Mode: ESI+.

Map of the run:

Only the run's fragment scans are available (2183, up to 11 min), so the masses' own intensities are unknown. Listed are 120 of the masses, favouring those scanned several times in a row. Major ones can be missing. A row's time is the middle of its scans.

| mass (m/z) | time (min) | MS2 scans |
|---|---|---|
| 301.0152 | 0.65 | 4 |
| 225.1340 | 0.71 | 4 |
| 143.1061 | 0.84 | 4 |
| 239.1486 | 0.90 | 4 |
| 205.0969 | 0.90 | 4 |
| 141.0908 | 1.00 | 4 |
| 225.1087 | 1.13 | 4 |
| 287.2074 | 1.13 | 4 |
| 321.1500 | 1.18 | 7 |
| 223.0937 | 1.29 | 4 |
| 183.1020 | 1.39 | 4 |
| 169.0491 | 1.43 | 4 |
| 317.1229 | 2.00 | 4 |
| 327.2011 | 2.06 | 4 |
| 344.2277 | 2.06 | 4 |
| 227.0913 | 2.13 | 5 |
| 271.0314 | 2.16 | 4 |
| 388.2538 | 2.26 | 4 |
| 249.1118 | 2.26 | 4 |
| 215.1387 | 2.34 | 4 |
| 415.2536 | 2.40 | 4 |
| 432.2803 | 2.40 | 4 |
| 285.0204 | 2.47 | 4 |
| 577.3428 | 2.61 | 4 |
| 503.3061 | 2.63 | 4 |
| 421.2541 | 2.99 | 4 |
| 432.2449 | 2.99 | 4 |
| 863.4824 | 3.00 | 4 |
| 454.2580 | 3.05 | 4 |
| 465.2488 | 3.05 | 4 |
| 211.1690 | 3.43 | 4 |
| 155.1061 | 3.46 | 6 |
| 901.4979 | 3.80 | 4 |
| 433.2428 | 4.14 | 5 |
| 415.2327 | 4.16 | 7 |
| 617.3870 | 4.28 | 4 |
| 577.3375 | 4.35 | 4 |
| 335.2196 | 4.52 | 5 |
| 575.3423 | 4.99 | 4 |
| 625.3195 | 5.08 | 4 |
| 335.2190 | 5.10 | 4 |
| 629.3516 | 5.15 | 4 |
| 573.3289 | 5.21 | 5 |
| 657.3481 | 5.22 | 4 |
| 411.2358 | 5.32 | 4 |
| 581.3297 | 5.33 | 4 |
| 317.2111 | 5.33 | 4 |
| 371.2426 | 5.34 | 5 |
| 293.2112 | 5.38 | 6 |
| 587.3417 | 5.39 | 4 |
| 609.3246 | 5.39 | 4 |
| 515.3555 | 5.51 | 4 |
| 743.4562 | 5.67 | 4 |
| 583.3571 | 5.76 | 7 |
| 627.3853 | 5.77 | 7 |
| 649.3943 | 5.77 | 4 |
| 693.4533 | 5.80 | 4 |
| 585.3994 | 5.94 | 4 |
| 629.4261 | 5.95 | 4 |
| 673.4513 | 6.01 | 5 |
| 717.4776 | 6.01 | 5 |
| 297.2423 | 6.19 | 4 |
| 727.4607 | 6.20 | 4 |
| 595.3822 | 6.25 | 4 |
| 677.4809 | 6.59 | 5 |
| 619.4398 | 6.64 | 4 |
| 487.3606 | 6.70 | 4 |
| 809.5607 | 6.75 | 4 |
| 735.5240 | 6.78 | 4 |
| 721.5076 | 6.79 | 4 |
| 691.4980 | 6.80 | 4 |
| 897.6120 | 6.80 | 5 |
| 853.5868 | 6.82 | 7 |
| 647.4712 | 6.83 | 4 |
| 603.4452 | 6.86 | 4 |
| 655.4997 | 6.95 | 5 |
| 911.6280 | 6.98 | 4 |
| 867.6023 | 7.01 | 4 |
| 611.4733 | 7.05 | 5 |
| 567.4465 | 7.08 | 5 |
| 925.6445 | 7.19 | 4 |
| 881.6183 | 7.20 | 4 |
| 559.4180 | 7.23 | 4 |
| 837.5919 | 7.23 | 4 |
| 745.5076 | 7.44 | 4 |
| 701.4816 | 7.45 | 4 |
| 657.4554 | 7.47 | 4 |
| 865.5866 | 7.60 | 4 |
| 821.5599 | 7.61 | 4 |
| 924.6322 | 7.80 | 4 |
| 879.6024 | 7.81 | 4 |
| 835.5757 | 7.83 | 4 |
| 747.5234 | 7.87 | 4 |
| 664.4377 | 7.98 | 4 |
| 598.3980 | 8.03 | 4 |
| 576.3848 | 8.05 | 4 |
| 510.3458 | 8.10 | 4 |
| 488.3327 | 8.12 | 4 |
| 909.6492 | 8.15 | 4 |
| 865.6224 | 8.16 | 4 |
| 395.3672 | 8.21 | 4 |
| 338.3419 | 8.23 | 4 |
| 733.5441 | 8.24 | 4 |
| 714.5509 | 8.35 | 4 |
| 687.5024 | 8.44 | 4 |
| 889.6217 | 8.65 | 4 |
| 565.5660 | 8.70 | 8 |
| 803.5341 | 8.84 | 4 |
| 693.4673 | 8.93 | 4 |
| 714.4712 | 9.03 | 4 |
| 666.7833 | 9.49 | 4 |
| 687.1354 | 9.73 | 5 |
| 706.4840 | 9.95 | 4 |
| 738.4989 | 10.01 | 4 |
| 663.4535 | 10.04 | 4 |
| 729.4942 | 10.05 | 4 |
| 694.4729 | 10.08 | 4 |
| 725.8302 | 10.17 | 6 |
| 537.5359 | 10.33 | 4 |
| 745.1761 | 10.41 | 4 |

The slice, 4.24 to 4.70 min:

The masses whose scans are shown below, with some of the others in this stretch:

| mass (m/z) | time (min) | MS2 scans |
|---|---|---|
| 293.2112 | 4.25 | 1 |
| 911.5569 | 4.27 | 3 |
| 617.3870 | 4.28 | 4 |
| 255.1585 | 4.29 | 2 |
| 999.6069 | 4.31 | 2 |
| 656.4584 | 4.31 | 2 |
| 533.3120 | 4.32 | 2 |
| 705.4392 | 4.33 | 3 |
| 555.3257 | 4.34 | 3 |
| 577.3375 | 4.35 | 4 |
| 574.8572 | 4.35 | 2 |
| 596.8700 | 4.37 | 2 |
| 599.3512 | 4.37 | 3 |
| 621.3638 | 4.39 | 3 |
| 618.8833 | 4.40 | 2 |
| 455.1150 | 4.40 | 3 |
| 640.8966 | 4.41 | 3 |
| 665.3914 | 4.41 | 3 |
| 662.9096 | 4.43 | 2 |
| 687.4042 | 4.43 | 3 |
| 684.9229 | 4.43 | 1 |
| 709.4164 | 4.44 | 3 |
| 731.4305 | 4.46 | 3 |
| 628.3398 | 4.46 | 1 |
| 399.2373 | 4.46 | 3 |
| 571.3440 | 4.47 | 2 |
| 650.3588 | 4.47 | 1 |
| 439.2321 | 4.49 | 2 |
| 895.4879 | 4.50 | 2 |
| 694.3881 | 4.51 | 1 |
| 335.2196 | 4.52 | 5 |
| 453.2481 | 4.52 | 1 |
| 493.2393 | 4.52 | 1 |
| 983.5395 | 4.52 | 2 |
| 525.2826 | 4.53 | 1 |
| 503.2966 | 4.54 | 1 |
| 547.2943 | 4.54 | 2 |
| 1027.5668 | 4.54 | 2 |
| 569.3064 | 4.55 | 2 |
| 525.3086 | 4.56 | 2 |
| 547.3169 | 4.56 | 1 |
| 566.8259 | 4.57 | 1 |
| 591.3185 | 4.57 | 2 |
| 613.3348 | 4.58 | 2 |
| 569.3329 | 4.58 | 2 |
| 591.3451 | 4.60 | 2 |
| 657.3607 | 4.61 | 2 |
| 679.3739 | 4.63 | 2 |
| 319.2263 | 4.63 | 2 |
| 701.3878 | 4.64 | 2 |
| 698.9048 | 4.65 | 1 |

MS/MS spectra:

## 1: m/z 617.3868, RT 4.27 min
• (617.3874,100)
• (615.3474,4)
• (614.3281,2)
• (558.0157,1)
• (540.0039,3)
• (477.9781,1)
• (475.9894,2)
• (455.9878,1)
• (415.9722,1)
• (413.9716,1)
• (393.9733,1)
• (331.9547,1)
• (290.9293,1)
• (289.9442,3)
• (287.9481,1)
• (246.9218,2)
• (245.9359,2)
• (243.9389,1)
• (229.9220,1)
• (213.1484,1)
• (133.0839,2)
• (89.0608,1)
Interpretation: Ion formula probably C30H58NaO11+. This scan alone may not settle the call.

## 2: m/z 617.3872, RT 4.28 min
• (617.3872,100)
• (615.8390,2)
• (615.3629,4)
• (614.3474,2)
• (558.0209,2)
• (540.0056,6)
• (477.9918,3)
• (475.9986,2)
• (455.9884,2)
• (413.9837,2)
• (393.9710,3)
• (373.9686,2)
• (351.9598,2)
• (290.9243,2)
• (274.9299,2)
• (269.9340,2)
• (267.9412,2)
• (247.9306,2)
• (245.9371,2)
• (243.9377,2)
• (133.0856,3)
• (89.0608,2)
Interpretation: Ion formula probably C30H58NaO11+. This scan alone may not settle the call.

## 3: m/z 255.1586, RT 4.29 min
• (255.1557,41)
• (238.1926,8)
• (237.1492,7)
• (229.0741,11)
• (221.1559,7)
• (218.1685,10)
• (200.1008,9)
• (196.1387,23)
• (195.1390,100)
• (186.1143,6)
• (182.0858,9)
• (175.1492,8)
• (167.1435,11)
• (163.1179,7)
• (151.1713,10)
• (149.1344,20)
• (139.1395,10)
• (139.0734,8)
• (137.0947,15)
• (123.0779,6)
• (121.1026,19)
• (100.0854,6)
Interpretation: Ion formula probably C14H23O4+.

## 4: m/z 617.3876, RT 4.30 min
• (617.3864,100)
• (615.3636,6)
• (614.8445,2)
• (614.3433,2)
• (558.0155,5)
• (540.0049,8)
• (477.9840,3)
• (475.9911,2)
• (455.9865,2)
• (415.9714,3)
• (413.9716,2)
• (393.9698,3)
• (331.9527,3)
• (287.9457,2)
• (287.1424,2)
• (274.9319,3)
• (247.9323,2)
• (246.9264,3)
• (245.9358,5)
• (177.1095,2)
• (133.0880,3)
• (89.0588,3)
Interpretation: Ion formula probably C30H58NaO11+. This scan alone may not settle the call.

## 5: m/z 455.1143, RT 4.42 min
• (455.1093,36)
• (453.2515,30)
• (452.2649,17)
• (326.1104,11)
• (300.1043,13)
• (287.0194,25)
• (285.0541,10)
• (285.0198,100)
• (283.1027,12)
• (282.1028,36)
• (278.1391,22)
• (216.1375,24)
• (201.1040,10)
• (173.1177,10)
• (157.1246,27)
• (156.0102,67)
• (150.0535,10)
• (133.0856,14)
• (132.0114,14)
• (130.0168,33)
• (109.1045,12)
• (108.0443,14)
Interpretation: Likely formula C19H23ClN4O5S ([M+H]+, ion C19H24ClN4O5S+). This scan alone may not settle the call. Confidence 0.75.
Chance of each structure for C19H23ClN4O5S [M+H]+:
  O=C(O)CCCCCCCC(=O)Nc1ccc(S(=O)(=O)Nc2ccc(Cl)nn2)cc1 (in silico), p=13%
  other, p=87%
Fragment ions:
  455.1093: precursor
  326.1104: C17H23ClO2S+•
  300.1043: C17H18NO2S+ (loss of C2H6ClN3O3)
  287.0194: C6H12ClN4O5S+ (loss of C13H12)
  285.0198: C10H10ClN4O2S+ (loss of C9H14O3)
  278.1391: C15H20NO4+ (loss of C4H4ClN3OS)
  216.1375: C14H18NO+
  201.1040: C11H18ClO+
  156.0102: C6H6NO2S+
  132.0114: C4H6NO2S+
  130.0168: C4H5ClN3+
  108.0443: C6H6NO+

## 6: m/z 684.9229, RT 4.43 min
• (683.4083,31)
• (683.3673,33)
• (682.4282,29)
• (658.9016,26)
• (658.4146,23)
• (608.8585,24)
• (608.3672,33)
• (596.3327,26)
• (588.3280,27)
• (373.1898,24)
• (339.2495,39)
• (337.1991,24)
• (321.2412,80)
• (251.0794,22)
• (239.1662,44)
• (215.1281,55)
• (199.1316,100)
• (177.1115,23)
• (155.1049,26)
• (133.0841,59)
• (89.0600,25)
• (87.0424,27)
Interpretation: Small ions: 89.0600 C4H9O2+. Commonly read as 89.0600 (polyethylene glycol unit), though other structures fit. No formula scored well. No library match.

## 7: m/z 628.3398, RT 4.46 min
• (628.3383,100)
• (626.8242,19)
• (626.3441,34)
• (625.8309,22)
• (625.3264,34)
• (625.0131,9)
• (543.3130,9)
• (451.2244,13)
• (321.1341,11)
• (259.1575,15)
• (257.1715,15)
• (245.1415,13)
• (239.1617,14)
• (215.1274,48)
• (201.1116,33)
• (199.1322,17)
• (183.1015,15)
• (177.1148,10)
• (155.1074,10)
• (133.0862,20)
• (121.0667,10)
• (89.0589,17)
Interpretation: Small ions: 133.0862 C6H13O3+, 89.0589 C4H9O2+. Commonly read as 133.0862 (polyethylene glycol unit), 89.0589 (polyethylene glycol unit), though other structures fit. No formula scored well. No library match.

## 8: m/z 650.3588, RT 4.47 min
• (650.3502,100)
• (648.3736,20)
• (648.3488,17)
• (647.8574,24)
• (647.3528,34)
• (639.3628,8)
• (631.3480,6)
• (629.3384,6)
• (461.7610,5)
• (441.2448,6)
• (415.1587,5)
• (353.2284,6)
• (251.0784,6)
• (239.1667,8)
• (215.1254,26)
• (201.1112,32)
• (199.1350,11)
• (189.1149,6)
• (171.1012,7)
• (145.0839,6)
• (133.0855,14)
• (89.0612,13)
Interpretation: Small ions: 171.1012 C9H15O3+, 133.0855 C6H13O3+. Commonly read as 133.0855 (polyethylene glycol unit), though other structures fit. No formula scored well. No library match.

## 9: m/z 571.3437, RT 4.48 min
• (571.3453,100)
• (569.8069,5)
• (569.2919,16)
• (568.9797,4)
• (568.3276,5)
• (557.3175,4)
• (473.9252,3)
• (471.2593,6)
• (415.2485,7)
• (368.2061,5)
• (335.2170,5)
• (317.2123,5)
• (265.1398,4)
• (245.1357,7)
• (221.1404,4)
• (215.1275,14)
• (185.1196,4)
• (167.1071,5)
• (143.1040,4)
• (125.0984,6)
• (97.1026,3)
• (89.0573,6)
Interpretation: Ion formula probably C26H47N6O8+. This spectrum alone may not be enough to confirm it. Confidence 0.75.
Chance of each structure for C26H46N6O8 [M+H]+:
  CC(=O)NCCCCC(NC(=O)C(CCCCNC(C)=O)NC(=O)C(CCCCNC(C)=O)NC(C)=O)C(=O)O, p=35%
  2,6-bis(2,6-diacetamidohexanoylamino)hexanoic acid, CC(=O)NCCCCC(NC(C)=O)C(=O)NCCCCC(NC(=O)C(CCCCNC(C)=O)NC(C)=O)C(=O)O, p=4%
  other, p=61%
Fragment ions:
  571.3453: precursor
  471.2593: C25H35N4O5+
  368.2061: C19H30NO6+
  317.2123: C23H27N+•
  245.1357: C8H17N6O3+
  221.1404: C13H19NO2+•
  185.1196: C13H15N+•
  167.1071: C10H15O2+

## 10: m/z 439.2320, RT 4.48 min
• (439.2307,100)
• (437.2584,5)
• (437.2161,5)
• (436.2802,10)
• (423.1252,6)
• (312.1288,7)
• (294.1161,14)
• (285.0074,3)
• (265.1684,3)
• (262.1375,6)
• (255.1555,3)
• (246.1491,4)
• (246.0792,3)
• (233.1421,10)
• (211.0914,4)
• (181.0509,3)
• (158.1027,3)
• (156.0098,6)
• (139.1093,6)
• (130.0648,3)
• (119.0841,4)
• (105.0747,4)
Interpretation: Small ions: 130.0648 C9H8N+. Commonly read as 130.0648 (indole methylene), though other structures fit. No formula scored well. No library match.

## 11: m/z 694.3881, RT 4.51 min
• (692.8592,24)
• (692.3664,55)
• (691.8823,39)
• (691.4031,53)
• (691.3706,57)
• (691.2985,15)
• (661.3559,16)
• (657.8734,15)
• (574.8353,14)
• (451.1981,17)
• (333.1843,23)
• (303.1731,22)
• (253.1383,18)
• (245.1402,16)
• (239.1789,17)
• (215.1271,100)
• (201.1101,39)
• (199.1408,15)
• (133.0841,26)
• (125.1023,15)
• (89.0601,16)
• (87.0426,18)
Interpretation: Small ions: 89.0601 C4H9O2+. Commonly read as 89.0601 (polyethylene glycol unit), though other structures fit. No formula scored well. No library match.

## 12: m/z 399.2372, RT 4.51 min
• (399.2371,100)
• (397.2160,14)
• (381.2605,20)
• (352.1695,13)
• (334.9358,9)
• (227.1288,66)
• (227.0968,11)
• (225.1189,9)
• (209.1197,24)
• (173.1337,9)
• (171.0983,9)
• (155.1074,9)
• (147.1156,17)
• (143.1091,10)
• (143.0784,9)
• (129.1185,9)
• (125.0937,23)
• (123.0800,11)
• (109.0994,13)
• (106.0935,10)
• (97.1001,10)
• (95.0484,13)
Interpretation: Ion formula probably C21H35O7+.

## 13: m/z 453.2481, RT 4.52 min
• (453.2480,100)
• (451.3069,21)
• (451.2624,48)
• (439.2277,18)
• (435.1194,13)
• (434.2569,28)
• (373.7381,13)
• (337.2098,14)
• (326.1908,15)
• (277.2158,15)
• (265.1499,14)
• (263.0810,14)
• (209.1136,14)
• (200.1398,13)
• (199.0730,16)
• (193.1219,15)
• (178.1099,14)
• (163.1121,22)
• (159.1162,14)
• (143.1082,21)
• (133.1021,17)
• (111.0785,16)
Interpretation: Precursor loses C6H8O6 to 277.2158. Small ions: 159.1162 C12H15+. No formula scored well. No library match.

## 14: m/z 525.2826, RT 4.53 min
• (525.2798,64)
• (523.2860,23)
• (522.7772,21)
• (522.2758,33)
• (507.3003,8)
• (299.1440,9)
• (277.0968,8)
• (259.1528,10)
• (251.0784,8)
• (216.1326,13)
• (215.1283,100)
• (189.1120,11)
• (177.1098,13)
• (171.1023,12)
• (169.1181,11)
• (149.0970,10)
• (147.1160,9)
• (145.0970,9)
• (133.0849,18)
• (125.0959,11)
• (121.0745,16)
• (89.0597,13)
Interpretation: Small ions: 147.1160 C11H15+, 145.0970 C6H13N2O2+, 125.0959 C8H13O+, 89.0597 C4H9O2+. No formula scored well. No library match.

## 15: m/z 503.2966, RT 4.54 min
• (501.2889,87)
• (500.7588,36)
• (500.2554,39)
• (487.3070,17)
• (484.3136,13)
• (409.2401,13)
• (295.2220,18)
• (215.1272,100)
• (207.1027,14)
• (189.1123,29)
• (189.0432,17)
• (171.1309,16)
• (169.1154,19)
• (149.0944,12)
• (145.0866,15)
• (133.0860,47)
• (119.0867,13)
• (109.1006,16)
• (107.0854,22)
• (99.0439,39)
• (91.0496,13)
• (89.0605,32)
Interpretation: Small ions: 133.0860 C6H13O3+, 109.1006 C8H13+, 107.0854 C8H11+, 99.0439 C5H7O2+. Commonly read as 133.0860 (polyethylene glycol unit), though other structures fit. No formula scored well. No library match.

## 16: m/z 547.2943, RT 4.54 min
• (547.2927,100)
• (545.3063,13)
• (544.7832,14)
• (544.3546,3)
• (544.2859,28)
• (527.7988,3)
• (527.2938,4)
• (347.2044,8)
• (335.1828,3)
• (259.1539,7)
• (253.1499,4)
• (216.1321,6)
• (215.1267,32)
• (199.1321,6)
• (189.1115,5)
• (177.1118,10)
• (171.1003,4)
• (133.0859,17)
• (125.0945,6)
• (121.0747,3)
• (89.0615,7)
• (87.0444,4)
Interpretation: Small ions: 133.0859 C6H13O3+, 87.0444 C4H7O2+. Commonly read as 133.0859 (polyethylene glycol unit), though other structures fit. No formula scored well. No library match.

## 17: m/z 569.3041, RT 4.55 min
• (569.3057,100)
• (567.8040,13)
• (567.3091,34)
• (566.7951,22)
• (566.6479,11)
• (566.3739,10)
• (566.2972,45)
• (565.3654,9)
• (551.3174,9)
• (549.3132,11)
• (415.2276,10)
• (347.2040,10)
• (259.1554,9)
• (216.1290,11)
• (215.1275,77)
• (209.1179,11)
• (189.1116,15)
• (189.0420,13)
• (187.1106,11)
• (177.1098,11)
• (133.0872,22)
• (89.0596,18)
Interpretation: Small ions: 89.0596 C4H9O2+. Commonly read as 89.0596 (polyethylene glycol unit), though other structures fit. No formula scored well. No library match.

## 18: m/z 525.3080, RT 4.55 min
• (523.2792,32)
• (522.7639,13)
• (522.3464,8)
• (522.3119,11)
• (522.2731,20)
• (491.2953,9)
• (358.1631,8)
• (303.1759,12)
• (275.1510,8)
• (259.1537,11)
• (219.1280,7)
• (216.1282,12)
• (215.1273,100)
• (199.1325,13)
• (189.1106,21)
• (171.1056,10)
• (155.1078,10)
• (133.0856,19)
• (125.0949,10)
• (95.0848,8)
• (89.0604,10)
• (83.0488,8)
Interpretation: Ion formula probably C28H45O9+. This scan alone may not settle the call. Confidence 0.75.
Fragment ions:
  259.1537: C13H23O5+
  215.1273: C11H19O4+
  199.1325: C11H19O3+
  189.1106: C9H17O4+
  133.0856: C6H13O3+
  125.0949: C8H13O+
  95.0848: C7H11+
  89.0604: C4H9O2+
  83.0488: C5H7O+

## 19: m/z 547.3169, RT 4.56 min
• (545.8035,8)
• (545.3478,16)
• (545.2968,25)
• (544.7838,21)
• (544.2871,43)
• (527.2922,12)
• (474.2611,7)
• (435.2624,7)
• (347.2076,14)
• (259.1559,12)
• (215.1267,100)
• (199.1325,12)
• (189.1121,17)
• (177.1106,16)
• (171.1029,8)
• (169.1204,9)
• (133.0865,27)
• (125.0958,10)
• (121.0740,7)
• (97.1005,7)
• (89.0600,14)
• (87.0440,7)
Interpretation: Small ions: 125.0958 C8H13O+, 97.1005 C7H13+, 89.0600 C4H9O2+, 87.0440 C4H7O2+. No formula scored well. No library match.

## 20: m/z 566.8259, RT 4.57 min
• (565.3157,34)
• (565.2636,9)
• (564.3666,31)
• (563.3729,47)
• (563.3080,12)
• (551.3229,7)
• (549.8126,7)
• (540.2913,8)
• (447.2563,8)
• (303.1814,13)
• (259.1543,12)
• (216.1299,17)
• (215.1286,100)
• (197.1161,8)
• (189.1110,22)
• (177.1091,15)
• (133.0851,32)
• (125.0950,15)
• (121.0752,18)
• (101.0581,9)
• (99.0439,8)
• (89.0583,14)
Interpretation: Small ions: 121.0752 C7H9N2+, 99.0439 C5H7O2+. No formula scored well. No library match.

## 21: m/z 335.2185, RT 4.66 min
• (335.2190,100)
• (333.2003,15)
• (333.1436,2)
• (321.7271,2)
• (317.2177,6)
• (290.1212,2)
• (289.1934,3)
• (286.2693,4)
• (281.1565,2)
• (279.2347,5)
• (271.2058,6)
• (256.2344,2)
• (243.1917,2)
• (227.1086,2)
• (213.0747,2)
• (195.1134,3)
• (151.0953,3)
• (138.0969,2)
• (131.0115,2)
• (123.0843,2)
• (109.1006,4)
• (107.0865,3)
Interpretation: Ion formula probably C18H32NaO4+. This scan alone may not settle the call.

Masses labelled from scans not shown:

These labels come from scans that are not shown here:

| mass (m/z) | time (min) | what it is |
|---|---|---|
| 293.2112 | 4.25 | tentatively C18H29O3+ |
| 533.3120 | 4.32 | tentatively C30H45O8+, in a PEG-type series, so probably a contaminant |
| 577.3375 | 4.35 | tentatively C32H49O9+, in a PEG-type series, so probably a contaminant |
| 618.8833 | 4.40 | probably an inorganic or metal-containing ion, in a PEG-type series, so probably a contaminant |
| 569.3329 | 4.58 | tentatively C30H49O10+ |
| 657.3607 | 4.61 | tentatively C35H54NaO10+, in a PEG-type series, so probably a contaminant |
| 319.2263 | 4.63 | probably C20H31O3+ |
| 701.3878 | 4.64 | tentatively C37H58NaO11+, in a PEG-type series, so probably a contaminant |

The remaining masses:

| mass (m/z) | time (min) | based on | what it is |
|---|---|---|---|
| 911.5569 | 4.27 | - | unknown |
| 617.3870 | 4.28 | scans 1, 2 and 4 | tentatively C30H58NaO11+ |
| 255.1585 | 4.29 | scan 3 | tentatively C14H23O4+ |
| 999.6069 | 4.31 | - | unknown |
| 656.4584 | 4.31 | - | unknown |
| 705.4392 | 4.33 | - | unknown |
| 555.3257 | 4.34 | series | likely an ethoxylated polymer, in a series 44.026 Da apart in neutral mass |
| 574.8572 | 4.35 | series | likely an ethoxylated polymer, in a series 44.026 Da apart in neutral mass |
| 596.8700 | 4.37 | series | likely an ethoxylated polymer, in a series 44.026 Da apart in neutral mass |
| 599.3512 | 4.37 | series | likely an ethoxylated polymer, in a series 44.026 Da apart in neutral mass |
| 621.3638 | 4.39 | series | likely an ethoxylated polymer, in a series 44.026 Da apart in neutral mass |
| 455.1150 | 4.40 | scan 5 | probably C19H23ClN4O5S [M+H]+ |
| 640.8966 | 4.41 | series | likely an ethoxylated polymer, in a series 44.026 Da apart in neutral mass |
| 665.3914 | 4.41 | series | likely an ethoxylated polymer, in a series 44.026 Da apart in neutral mass |
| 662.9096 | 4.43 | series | likely an ethoxylated polymer, in a series 44.026 Da apart in neutral mass |
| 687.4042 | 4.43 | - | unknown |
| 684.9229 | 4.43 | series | likely an ethoxylated polymer, in a series 44.026 Da apart in neutral mass |
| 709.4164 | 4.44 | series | likely an ethoxylated polymer, in a series 44.026 Da apart in neutral mass |
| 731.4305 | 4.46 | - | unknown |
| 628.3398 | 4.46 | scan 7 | unknown |
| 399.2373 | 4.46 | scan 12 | tentatively C21H35O7+ |
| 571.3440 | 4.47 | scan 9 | tentatively C26H47N6O8+ |
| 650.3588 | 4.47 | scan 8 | unknown |
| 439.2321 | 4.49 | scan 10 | unknown |
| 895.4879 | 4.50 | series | likely an ethoxylated polymer, in a series 44.026 Da apart in neutral mass |
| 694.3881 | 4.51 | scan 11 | unknown |
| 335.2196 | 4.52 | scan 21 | tentatively C18H32NaO4+ |
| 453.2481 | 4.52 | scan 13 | unknown |
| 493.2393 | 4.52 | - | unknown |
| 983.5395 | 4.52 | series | likely an ethoxylated polymer, in a series 44.026 Da apart in neutral mass |
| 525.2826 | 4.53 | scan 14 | unknown |
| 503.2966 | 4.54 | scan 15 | unknown |
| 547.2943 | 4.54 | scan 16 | unknown |
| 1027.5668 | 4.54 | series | likely an ethoxylated polymer, in a series 44.026 Da apart in neutral mass |
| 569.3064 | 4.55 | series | likely an ethoxylated polymer, in a series 44.026 Da apart in neutral mass |
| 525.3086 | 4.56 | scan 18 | tentatively C28H45O9+ |
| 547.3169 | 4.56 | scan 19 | unknown |
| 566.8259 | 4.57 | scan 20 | unknown |
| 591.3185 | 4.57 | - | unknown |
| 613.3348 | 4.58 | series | likely an ethoxylated polymer, in a series 44.026 Da apart in neutral mass |
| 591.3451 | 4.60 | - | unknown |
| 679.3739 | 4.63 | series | likely an ethoxylated polymer, in a series 44.026 Da apart in neutral mass |
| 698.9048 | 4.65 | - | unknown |